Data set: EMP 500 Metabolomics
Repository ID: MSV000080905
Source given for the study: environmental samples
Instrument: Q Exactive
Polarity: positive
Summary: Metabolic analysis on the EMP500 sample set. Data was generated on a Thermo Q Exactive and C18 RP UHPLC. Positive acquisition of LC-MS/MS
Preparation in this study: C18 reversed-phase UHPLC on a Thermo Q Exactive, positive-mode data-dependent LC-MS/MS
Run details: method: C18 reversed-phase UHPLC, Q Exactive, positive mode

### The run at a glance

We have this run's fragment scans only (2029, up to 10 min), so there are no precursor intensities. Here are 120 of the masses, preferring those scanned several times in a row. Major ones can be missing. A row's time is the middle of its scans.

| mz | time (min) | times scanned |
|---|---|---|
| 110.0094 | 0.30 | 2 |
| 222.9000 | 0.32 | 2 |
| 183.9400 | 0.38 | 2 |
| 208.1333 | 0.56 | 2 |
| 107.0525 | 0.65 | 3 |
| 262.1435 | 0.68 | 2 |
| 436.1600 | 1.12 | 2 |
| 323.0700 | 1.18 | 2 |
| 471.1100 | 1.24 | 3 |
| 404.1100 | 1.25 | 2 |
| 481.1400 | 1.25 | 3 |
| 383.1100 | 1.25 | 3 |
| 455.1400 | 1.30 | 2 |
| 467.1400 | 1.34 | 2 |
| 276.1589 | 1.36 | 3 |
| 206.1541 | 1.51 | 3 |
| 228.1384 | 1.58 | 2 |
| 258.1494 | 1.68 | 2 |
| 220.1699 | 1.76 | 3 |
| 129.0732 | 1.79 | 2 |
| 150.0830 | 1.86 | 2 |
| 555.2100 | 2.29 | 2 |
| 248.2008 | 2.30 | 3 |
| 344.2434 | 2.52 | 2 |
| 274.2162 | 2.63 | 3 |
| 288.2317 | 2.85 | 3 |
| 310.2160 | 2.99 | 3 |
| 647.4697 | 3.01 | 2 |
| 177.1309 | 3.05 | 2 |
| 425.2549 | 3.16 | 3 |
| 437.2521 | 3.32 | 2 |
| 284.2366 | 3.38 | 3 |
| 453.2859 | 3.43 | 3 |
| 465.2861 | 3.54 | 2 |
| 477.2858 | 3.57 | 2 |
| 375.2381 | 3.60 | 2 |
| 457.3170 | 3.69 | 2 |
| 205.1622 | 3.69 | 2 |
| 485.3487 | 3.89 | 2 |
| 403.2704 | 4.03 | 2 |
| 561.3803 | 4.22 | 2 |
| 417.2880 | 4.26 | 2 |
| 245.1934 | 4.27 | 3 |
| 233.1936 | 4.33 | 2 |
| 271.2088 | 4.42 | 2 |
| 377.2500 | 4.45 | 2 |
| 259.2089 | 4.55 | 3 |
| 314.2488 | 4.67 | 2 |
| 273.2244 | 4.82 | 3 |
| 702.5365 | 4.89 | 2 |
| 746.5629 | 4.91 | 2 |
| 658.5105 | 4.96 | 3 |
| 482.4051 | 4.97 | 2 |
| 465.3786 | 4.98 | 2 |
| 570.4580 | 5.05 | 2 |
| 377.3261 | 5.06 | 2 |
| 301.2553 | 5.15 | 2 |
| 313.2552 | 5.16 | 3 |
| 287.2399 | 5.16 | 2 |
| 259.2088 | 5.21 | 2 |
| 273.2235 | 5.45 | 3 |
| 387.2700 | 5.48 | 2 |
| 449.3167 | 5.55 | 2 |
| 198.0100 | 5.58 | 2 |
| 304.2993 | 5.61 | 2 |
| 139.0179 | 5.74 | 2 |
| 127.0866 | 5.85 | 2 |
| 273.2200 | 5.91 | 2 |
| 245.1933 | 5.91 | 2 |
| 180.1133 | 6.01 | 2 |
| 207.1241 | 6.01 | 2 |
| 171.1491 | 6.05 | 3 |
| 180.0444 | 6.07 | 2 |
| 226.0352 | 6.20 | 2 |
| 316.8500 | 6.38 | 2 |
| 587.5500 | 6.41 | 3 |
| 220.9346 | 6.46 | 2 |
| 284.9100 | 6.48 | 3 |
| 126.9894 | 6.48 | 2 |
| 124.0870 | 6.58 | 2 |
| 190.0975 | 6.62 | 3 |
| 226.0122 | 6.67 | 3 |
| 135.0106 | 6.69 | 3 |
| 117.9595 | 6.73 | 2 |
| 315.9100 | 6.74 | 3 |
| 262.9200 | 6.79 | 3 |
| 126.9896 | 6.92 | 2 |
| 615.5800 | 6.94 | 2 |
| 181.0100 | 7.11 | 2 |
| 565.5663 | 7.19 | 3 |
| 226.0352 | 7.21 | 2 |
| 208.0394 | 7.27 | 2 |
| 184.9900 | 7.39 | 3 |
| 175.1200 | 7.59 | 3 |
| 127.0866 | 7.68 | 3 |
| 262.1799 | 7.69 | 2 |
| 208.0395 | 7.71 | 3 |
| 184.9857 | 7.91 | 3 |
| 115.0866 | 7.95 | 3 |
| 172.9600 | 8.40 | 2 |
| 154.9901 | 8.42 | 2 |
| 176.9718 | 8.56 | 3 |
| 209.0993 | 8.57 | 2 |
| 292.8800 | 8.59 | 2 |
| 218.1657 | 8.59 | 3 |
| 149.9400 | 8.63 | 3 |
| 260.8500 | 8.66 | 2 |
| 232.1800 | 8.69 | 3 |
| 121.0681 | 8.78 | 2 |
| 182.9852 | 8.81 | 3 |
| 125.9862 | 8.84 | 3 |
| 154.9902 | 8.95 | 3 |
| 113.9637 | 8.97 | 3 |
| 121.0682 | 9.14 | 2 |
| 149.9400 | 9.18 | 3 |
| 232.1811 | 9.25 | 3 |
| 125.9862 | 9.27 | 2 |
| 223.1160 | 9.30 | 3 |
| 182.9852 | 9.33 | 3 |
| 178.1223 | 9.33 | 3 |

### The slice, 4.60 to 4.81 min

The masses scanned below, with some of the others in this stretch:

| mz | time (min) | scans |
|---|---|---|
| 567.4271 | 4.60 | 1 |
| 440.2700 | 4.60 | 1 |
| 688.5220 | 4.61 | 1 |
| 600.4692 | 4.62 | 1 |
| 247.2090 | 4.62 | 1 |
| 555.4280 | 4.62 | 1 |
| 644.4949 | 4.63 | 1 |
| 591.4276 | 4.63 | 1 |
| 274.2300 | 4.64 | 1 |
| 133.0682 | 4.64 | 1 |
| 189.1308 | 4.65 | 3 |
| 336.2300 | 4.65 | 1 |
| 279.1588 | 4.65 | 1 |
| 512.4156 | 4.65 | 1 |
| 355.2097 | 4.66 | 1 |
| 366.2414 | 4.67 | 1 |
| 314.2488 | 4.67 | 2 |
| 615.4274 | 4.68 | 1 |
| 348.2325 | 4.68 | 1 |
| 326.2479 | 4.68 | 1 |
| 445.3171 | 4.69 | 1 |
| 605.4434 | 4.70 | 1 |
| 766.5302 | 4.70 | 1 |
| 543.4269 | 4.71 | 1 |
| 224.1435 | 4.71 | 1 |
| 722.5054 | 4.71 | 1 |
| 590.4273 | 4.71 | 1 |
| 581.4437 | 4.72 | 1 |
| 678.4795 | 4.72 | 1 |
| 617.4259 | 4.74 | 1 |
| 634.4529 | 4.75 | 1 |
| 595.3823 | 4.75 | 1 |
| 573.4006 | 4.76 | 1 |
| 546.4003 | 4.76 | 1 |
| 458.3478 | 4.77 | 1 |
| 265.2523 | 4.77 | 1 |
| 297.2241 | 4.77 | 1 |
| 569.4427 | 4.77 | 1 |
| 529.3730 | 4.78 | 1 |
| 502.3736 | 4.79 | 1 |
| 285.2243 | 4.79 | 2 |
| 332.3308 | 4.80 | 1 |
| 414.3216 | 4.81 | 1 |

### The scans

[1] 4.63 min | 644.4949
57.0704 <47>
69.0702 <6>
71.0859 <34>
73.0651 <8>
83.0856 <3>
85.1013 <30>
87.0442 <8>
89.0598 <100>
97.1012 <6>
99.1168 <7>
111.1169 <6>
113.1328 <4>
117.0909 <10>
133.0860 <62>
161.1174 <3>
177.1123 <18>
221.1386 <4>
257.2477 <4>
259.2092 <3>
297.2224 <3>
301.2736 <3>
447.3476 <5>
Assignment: [M+NH4]+ of C32H66O11; a weak lead is CCCCCCCCCCCCOCCOCCOCCOCCOCCOCCOCCOCCOCCOCCO or something close to it. Class: Organooxygen compounds.

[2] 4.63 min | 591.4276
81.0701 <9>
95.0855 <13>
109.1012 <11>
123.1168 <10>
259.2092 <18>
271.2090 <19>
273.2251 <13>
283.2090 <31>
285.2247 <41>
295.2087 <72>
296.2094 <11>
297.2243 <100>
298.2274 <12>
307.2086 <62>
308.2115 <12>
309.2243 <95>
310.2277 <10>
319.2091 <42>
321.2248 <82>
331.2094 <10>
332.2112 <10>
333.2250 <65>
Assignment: Low-mass fragments fit 123.1168 C9H15+, 109.1012 C8H13+, 95.0855 C7H11+, 81.0701 C6H9+. No confident formula. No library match.

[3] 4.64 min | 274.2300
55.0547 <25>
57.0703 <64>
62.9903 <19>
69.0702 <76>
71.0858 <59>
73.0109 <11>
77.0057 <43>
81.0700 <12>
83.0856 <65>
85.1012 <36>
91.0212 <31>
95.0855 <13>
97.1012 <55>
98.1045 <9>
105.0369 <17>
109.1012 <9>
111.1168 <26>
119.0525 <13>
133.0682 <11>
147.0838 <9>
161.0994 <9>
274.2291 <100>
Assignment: Low-mass fragments fit 97.1012 C7H13+, 83.0856 C6H11+, 71.0858 C5H11+, 69.0702 C5H9+, 57.0703 C4H9+. No confident formula. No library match.

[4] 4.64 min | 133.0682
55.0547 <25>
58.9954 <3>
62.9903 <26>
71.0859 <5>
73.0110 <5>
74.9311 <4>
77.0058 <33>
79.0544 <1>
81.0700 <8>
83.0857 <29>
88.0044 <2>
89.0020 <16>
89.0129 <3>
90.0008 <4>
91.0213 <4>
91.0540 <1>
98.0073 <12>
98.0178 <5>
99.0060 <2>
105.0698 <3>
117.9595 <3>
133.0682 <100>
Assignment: Losses from the precursor: C3H6 to 91.0213, C4H8 to 77.0058. Tentative composition C6H13OS+.
Candidates for C6H12OS [M+H]+, with the chance of each: 1-sulfinylhexane, CCCCCC=S=O: 16% | 3-methyl-1-sulfinylpentane, CCC(C)CC=S=O: 4% | none of these: 80%

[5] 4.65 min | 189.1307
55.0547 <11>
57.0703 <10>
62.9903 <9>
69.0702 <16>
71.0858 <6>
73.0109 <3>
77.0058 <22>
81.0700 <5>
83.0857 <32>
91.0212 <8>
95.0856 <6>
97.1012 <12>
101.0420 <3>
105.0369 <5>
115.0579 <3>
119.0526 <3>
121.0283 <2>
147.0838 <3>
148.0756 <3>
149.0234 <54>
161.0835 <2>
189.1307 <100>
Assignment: C10H21OS+; most likely C10H20OS as [M+H]+. No structure assigned.

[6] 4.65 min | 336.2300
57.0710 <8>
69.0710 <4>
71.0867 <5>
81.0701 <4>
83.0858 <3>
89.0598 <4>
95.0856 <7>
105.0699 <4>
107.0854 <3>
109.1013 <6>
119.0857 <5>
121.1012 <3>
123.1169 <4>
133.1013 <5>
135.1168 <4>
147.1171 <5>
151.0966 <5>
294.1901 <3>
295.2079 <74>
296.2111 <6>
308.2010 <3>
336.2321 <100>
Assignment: Tentative composition C23H30NO+. This scan alone may not settle the call.

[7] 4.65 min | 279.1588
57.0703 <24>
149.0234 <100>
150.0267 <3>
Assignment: [M+H]+ of C16H22O4; a weak lead is Dibutyl phthalate, CCCCOC(=O)c1ccccc1C(=O)OCCCC or something close to it.

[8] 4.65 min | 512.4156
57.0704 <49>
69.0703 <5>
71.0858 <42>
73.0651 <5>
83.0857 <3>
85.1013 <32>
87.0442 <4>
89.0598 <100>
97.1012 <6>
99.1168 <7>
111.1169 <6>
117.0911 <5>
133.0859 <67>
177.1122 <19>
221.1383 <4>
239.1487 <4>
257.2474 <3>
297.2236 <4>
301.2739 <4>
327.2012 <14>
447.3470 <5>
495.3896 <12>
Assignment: Losses from the precursor: NH3 to 495.3896. [M+NH4]+ of C26H54O8; a weak lead is Dodecylheptaglycol, CCCCCCCCCCCCOCCOCCOCCOCCOCCOCCOCCO or something close to it. Class: Organooxygen compounds.

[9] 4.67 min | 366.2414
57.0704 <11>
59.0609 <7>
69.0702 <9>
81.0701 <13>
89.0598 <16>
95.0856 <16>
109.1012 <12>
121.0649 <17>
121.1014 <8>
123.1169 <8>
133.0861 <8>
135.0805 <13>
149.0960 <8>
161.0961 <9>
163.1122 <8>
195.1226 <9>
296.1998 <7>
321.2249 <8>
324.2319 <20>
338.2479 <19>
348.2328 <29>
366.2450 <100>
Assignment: Losses from the precursor: CO to 338.2479, C2H2O to 324.2319. Low-mass fragments fit 109.1012 C8H13+, 95.0856 C7H11+, 89.0598 C4H9O2+, 81.0701 C6H9+, 57.0704 C4H9+. No confident formula. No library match. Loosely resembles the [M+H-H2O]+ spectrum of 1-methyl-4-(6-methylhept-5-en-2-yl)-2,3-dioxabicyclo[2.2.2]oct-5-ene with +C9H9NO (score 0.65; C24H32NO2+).

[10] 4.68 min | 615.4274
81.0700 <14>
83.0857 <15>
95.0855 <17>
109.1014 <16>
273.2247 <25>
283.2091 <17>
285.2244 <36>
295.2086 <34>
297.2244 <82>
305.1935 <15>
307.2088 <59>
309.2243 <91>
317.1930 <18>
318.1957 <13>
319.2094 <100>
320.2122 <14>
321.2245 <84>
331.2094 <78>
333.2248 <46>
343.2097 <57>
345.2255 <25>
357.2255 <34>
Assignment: Low-mass fragments fit 109.1014 C8H13+, 95.0855 C7H11+, 83.0857 C6H11+, 81.0700 C6H9+. No confident formula. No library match.

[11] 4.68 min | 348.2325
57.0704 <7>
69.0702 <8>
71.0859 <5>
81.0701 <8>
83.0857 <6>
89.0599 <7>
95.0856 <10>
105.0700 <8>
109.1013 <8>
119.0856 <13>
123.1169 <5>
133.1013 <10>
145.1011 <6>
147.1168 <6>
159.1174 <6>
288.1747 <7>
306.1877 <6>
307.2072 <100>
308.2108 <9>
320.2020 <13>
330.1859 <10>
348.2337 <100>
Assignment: Losses from the precursor: C2H4 to 320.2020. Low-mass fragments fit 133.1013 C10H13+, 119.0856 C9H11+, 105.0700 C8H9+, 95.0856 C7H11+, 81.0701 C6H9+. Ranked ion formulas (unconfirmed): C24H30NO+ 0.69. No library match.

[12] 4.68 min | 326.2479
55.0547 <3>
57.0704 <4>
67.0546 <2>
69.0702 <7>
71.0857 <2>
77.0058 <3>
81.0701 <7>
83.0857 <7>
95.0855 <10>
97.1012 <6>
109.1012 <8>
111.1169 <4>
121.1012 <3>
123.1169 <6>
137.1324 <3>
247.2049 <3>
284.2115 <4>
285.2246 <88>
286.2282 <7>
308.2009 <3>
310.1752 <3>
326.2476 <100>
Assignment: Tentative composition C22H32NO+.

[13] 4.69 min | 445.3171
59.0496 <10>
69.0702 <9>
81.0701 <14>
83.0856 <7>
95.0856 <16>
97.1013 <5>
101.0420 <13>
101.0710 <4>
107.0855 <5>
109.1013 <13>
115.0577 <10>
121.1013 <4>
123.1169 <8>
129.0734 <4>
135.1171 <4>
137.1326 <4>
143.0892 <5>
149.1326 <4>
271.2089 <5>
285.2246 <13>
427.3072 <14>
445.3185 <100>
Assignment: Losses from the precursor: H2O to 427.3072. Low-mass fragments fit 109.1013 C8H13+, 95.0856 C7H11+, 81.0701 C6H9+, 69.0702 C5H9+, 59.0496 C3H7O+. No confident formula. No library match.

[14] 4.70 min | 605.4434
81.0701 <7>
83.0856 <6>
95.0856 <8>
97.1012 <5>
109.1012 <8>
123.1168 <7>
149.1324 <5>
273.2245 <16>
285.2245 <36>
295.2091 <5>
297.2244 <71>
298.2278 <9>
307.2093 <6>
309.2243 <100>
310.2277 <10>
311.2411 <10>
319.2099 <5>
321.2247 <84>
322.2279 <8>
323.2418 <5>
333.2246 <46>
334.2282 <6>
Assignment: Low-mass fragments fit 123.1168 C9H15+, 109.1012 C8H13+, 95.0856 C7H11+, 83.0856 C6H11+, 81.0701 C6H9+. No confident formula. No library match.

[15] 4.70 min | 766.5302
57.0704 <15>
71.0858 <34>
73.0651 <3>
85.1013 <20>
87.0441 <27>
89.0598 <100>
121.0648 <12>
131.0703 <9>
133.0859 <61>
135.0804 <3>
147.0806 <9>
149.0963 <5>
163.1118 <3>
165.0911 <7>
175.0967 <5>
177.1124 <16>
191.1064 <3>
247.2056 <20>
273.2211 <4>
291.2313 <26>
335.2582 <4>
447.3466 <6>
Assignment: [M+NH4]+ of C39H72O13; a weak lead is CCCCCCCCCc1ccc(OCCOCCOCCOCCOCCOCCOCCOCCOCCOCCOCCOCCO)cc1 or something close to it.
Candidates for C39H72O13 [M+NH4]+, with the chance of each: CCCCCCCCCc1ccc(OCCOCCOCCOCCOCCOCCOCCOCCOCCOCCOCCOCCO)cc1: 33% | CCCCCCC(C)(C)c1ccc(OCCOCCOCCOCCOCCOCCOCCOCCOCCOCCOCCOCCO)cc1: 4% | none of these: 63%

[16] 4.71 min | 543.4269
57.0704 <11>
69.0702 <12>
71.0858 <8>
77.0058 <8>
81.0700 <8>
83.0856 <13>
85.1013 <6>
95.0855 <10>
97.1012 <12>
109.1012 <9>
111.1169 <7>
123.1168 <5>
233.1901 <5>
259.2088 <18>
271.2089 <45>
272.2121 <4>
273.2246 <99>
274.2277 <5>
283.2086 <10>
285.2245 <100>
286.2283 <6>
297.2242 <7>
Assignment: Low-mass fragments fit 97.1012 C7H13+, 95.0855 C7H11+, 83.0856 C6H11+, 69.0702 C5H9+, 57.0704 C4H9+. Ranked ion formulas (unconfirmed): C32H63O2S2+ 0.14. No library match.

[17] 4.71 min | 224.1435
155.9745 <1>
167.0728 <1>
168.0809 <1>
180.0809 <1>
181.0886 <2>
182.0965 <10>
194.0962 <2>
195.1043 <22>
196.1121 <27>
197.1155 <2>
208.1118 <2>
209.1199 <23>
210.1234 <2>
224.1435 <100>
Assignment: Composition C16H18N+; not identified further.

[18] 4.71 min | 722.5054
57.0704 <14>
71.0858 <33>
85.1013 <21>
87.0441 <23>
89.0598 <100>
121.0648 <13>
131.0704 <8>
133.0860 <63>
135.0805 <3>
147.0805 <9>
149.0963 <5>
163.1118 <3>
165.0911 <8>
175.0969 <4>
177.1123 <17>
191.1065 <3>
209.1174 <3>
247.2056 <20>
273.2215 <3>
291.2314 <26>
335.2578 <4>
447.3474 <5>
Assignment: [M+NH4]+ of C37H68O12; a weak lead is CCCCCCCCCc1ccc(OCCOCCOCCOCCOCCOCCOCCOCCOCCOCCOCCO)cc1 or something close to it.
Candidates for C37H68O12 [M+NH4]+, with the chance of each: CCCCCCCCCc1ccc(OCCOCCOCCOCCOCCOCCOCCOCCOCCOCCOCCO)cc1: 37% | CCCCCCC(C)(C)c1ccc(OCCOCCOCCOCCOCCOCCOCCOCCOCCOCCOCCO)cc1: 11% | CCC(C)CCC(CC)c1ccc(OCCOCCOCCOCCOCCOCCOCCOCCOCCOCCOCCO)cc1: 6% | none of these: 46%

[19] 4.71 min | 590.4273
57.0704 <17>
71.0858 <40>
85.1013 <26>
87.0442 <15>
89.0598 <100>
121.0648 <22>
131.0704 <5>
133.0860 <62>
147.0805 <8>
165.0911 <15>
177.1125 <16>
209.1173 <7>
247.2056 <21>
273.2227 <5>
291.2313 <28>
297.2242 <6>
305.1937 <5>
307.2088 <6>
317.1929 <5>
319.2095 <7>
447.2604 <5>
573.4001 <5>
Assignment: [M+NH4]+ of C31H56O9; a weak lead is CCCCCCCCCc1ccc(OCCOCCOCCOCCOCCOCCOCCOCCO)cc1 or something close to it. Class: Phenol ethers.
Candidates for C31H56O9 [M+NH4]+, with the chance of each: CCCCCCCCCc1ccc(OCCOCCOCCOCCOCCOCCOCCOCCO)cc1: 30% | CCCCCCC(C)(C)c1ccc(OCCOCCOCCOCCOCCOCCOCCOCCO)cc1: 20% | none of these: 50%

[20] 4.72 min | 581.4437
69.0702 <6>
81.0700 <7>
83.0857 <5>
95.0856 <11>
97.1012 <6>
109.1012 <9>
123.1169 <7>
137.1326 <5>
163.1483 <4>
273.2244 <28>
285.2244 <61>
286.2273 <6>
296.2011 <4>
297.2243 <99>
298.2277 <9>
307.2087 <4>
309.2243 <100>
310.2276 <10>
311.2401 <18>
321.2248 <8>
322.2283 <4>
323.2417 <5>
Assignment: Low-mass fragments fit 123.1169 C9H15+, 109.1012 C8H13+, 97.1012 C7H13+, 95.0856 C7H11+, 81.0700 C6H9+. No confident formula. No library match.

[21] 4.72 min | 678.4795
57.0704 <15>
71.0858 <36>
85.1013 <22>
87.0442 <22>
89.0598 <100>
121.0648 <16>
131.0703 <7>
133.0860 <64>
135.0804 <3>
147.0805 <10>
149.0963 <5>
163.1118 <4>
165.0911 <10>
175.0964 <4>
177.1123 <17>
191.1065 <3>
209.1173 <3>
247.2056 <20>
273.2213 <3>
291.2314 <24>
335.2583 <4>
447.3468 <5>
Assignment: [M+NH4]+ of C35H64O11; a weak lead is CCCCCCCCCc1ccc(OCCOCCOCCOCCOCCOCCOCCOCCOCCOCCO)cc1 or something close to it.
Candidates for C35H64O11 [M+NH4]+, with the chance of each: CCCCCCCCCc1ccc(OCCOCCOCCOCCOCCOCCOCCOCCOCCOCCO)cc1: 18% | CCCCCCC(C)(C)c1ccc(OCCOCCOCCOCCOCCOCCOCCOCCOCCOCCO)cc1: 14% | CC(C)CC(C)CC(C)c1ccc(OCCOCCOCCOCCOCCOCCOCCOCCOCCOCCO)cc1: 6% | none of these: 62%

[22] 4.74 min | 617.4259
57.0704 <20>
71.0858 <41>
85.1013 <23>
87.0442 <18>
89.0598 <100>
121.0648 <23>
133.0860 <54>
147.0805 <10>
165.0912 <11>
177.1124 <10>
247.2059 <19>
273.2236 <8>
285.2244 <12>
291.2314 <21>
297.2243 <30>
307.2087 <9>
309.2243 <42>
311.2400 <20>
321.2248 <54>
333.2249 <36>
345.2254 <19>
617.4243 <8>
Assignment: [M+H]+ of C33H60O10; best candidate, uncertain: Nonoxynol-9, CCCCCCCCCc1ccc(OCCOCCOCCOCCOCCOCCOCCOCCOCCO)cc1. Class: Phenol ethers.
Candidates for C33H60O10 [M+H]+, with the chance of each: Nonoxynol-9, CCCCCCCCCc1ccc(OCCOCCOCCOCCOCCOCCOCCOCCOCCO)cc1: 70% | CCC(C)CC(C)(CC)c1ccc(OCCOCCOCCOCCOCCOCCOCCOCCOCCO)cc1: 4% | none of these: 26%

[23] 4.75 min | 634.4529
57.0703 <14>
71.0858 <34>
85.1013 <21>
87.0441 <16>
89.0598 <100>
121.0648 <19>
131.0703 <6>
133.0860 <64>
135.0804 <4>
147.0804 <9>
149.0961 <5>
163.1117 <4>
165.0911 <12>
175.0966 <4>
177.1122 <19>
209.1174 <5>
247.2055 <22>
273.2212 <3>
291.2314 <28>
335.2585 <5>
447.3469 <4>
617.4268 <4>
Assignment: Elutes with scan 22, and the two masses fit one molecule, C33H60O10, as [M+H]+ there and [M+NH4]+ here. [M+NH4]+ of Nonoxynol-9 (C33H60O10); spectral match. CCCCCCCCCc1ccc(OCCOCCOCCOCCOCCOCCOCCOCCOCCO)cc1

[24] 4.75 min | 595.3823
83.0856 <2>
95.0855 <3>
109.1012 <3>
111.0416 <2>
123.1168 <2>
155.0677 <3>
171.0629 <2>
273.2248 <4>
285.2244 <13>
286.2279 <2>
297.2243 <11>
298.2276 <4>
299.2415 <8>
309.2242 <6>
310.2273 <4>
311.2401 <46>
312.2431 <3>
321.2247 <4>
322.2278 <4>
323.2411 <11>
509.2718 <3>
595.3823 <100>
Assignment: Elutes with scan 19, and the two masses fit one molecule, C31H56O9, as [M+NH4]+ there and [M+Na]+ here. The ion is then C31H56NaO9+.

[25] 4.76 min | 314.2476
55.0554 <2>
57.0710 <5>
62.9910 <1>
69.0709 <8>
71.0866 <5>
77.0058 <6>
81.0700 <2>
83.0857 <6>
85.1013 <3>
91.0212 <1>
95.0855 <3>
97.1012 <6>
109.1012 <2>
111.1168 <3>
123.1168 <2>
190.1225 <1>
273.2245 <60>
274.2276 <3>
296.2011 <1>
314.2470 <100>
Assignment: Tentative composition C21H32NO+. This scan alone may not settle the call.

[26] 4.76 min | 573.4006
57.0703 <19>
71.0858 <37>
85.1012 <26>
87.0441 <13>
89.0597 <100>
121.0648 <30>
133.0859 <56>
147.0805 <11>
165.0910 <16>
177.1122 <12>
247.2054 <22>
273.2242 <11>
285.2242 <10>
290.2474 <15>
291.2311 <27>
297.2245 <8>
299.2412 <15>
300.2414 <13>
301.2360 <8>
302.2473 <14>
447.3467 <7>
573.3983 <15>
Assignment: Elutes with scan 19, and the two masses fit one molecule, C31H56O9, as [M+NH4]+ there and [M+H]+ here. [M+H]+ of C31H56O9; a weak lead is CCCCCCCCCc1ccc(OCCOCCOCCOCCOCCOCCOCCOCCO)cc1 or something close to it.
Candidates for C31H56O9 [M+H]+, with the chance of each: CCCCCCCCCc1ccc(OCCOCCOCCOCCOCCOCCOCCOCCO)cc1: 24% | CCCCCCC(C)(C)c1ccc(OCCOCCOCCOCCOCCOCCOCCOCCO)cc1: 6% | CCC(C)CCC(CC)c1ccc(OCCOCCOCCOCCOCCOCCOCCOCCO)cc1: 3% | none of these: 67%

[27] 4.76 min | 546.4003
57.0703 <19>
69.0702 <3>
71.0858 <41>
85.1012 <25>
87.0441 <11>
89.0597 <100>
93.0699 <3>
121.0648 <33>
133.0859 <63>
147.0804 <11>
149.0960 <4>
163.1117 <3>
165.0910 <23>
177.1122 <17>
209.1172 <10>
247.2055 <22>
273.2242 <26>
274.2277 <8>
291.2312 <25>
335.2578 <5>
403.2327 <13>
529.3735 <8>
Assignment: [M+NH4]+ of C29H52O8; a weak lead is CCCCCCCCCc1ccc(OCCOCCOCCOCCOCCOCCOCCO)cc1 or something close to it.
Candidates for C29H52O8 [M+NH4]+, with the chance of each: CCCCCCCCCc1ccc(OCCOCCOCCOCCOCCOCCOCCO)cc1: 22% | CCCCCCC(C)(C)c1ccc(OCCOCCOCCOCCOCCOCCOCCO)cc1: 18% | none of these: 60%

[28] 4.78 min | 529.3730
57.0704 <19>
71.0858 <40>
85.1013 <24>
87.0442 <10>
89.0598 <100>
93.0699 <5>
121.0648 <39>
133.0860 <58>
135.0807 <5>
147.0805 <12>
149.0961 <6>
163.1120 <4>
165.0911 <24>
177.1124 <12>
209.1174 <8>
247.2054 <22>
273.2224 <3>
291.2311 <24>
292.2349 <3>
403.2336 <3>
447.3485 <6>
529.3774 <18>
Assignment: Appears at about the same time as scan 27, and together they fit one molecule, C29H52O8, as [M+NH4]+ there and [M+H]+ here. That would make the ion C29H53O8+.
Candidates for C29H52O8 [M+H]+, with the chance of each: CCCCCCCCCc1ccc(OCCOCCOCCOCCOCCOCCOCCO)cc1: 43% | CCCCCCC(C)(C)c1ccc(OCCOCCOCCOCCOCCOCCOCCO)cc1: 5% | CCCCCCCCCc1ccccc1OCCOCCOCCOCCOCCOCCOCCO: 3% | none of these: 49%

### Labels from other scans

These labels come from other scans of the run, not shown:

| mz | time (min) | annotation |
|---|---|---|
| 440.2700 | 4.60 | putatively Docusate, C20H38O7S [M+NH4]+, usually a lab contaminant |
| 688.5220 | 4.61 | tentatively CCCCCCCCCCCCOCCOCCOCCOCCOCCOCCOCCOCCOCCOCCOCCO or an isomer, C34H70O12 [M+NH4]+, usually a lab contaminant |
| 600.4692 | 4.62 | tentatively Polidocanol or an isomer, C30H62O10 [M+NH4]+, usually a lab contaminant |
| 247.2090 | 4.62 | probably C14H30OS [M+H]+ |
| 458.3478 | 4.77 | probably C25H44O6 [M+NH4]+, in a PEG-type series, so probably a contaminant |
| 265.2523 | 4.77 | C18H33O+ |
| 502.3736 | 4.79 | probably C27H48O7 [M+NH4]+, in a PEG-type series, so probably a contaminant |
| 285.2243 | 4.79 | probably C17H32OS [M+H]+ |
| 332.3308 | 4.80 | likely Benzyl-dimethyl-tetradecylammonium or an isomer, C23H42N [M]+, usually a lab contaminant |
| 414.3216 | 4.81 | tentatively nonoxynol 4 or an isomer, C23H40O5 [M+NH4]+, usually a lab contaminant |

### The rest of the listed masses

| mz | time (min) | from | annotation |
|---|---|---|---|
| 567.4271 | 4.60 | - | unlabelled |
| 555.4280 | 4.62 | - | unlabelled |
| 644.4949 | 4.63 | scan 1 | tentatively CCCCCCCCCCCCOCCOCCOCCOCCOCCOCCOCCOCCOCCOCCO or an isomer, C32H66O11 [M+NH4]+, usually a lab contaminant |
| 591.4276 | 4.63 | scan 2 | unlabelled |
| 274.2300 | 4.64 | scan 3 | unlabelled |
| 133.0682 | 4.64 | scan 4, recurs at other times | tentatively C6H13OS+ (perhaps background, or a peak's tail) |
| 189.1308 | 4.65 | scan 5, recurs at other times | probably C10H20OS [M+H]+ (perhaps background, or a peak's tail) |
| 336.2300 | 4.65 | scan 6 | tentatively C23H30NO+ |
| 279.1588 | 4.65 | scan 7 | tentatively Dibutyl phthalate or an isomer, C16H22O4 [M+H]+, usually a lab contaminant |
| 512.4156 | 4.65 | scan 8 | tentatively Dodecylheptaglycol or an isomer, C26H54O8 [M+NH4]+, usually a lab contaminant |
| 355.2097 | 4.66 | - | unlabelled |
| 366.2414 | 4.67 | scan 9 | unlabelled |
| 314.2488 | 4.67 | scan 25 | tentatively C21H32NO+ |
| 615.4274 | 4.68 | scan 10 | unlabelled |
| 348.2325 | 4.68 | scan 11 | unlabelled |
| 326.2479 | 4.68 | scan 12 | tentatively C22H32NO+ |
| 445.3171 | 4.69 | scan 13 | unlabelled |
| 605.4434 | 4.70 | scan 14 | unlabelled |
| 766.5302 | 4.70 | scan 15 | tentatively CCCCCCCCCc1ccc(OCCOCCOCCOCCOCCOCCOCCOCCOCCOCCOCCOCCO)cc1 or an isomer, C39H72O13 [M+NH4]+, usually a lab contaminant |
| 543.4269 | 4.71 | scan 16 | unlabelled |
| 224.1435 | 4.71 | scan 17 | C16H18N+ |
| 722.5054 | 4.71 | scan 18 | tentatively CCCCCCCCCc1ccc(OCCOCCOCCOCCOCCOCCOCCOCCOCCOCCOCCO)cc1 or an isomer, C37H68O12 [M+NH4]+, usually a lab contaminant |
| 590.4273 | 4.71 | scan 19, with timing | probably [M+NH4]+ of the molecule that gives 573.4006 (tentatively CCCCCCCCCc1ccc(OCCOCCOCCOCCOCCOCCOCCOCCO)cc1 or an isomer), usually a lab contaminant |
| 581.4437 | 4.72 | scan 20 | unlabelled |
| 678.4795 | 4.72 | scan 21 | tentatively CCCCCCCCCc1ccc(OCCOCCOCCOCCOCCOCCOCCOCCOCCOCCO)cc1 or an isomer, C35H64O11 [M+NH4]+, usually a lab contaminant |
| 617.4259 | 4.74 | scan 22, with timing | probably [M+H]+ of the molecule that gives 634.4529 (putatively Nonoxynol-9), usually a lab contaminant |
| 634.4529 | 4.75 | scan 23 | putatively Nonoxynol-9, C33H60O10 [M+NH4]+, usually a lab contaminant |
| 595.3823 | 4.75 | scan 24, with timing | probably [M+Na]+ of the molecule that gives 573.4006 (tentatively CCCCCCCCCc1ccc(OCCOCCOCCOCCOCCOCCOCCOCCO)cc1 or an isomer), usually a lab contaminant |
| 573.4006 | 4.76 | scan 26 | tentatively CCCCCCCCCc1ccc(OCCOCCOCCOCCOCCOCCOCCOCCO)cc1 or an isomer, C31H56O9 [M+H]+, usually a lab contaminant |
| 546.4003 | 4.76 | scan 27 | tentatively CCCCCCCCCc1ccc(OCCOCCOCCOCCOCCOCCOCCO)cc1 or an isomer, C29H52O8 [M+NH4]+, usually a lab contaminant |
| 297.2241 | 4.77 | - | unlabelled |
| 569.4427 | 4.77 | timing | probably [2M+H]+ of the molecule that gives 285.2243 (C17H32OS) |
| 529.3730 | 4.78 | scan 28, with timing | probably [M+H]+ of the molecule that gives 546.4003 (tentatively CCCCCCCCCc1ccc(OCCOCCOCCOCCOCCOCCOCCO)cc1 or an isomer), usually a lab contaminant |

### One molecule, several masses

- At 4.75 min, 2 masses probably come from one molecule, putatively Nonoxynol-9 (C33H60O10), usually a lab contaminant: 634.4529 [M+NH4]+ and 617.4259 [M+H]+.
- At 4.76 min, 3 masses probably come from one molecule, tentatively CCCCCCCCCc1ccc(OCCOCCOCCOCCOCCOCCOCCOCCO)cc1 or an isomer (C31H56O9), usually a lab contaminant: 573.4006 [M+H]+, 595.3823 [M+Na]+ and 590.4273 [M+NH4]+.
- At 4.76 min, 2 masses probably come from one molecule, tentatively CCCCCCCCCc1ccc(OCCOCCOCCOCCOCCOCCOCCO)cc1 or an isomer (C29H52O8), usually a lab contaminant: 546.4003 [M+NH4]+ and 529.3730 [M+H]+.
- At 4.79 min, 2 masses probably come from one molecule, C17H32OS: 285.2243 [M+H]+ and 569.4427 [2M+H]+.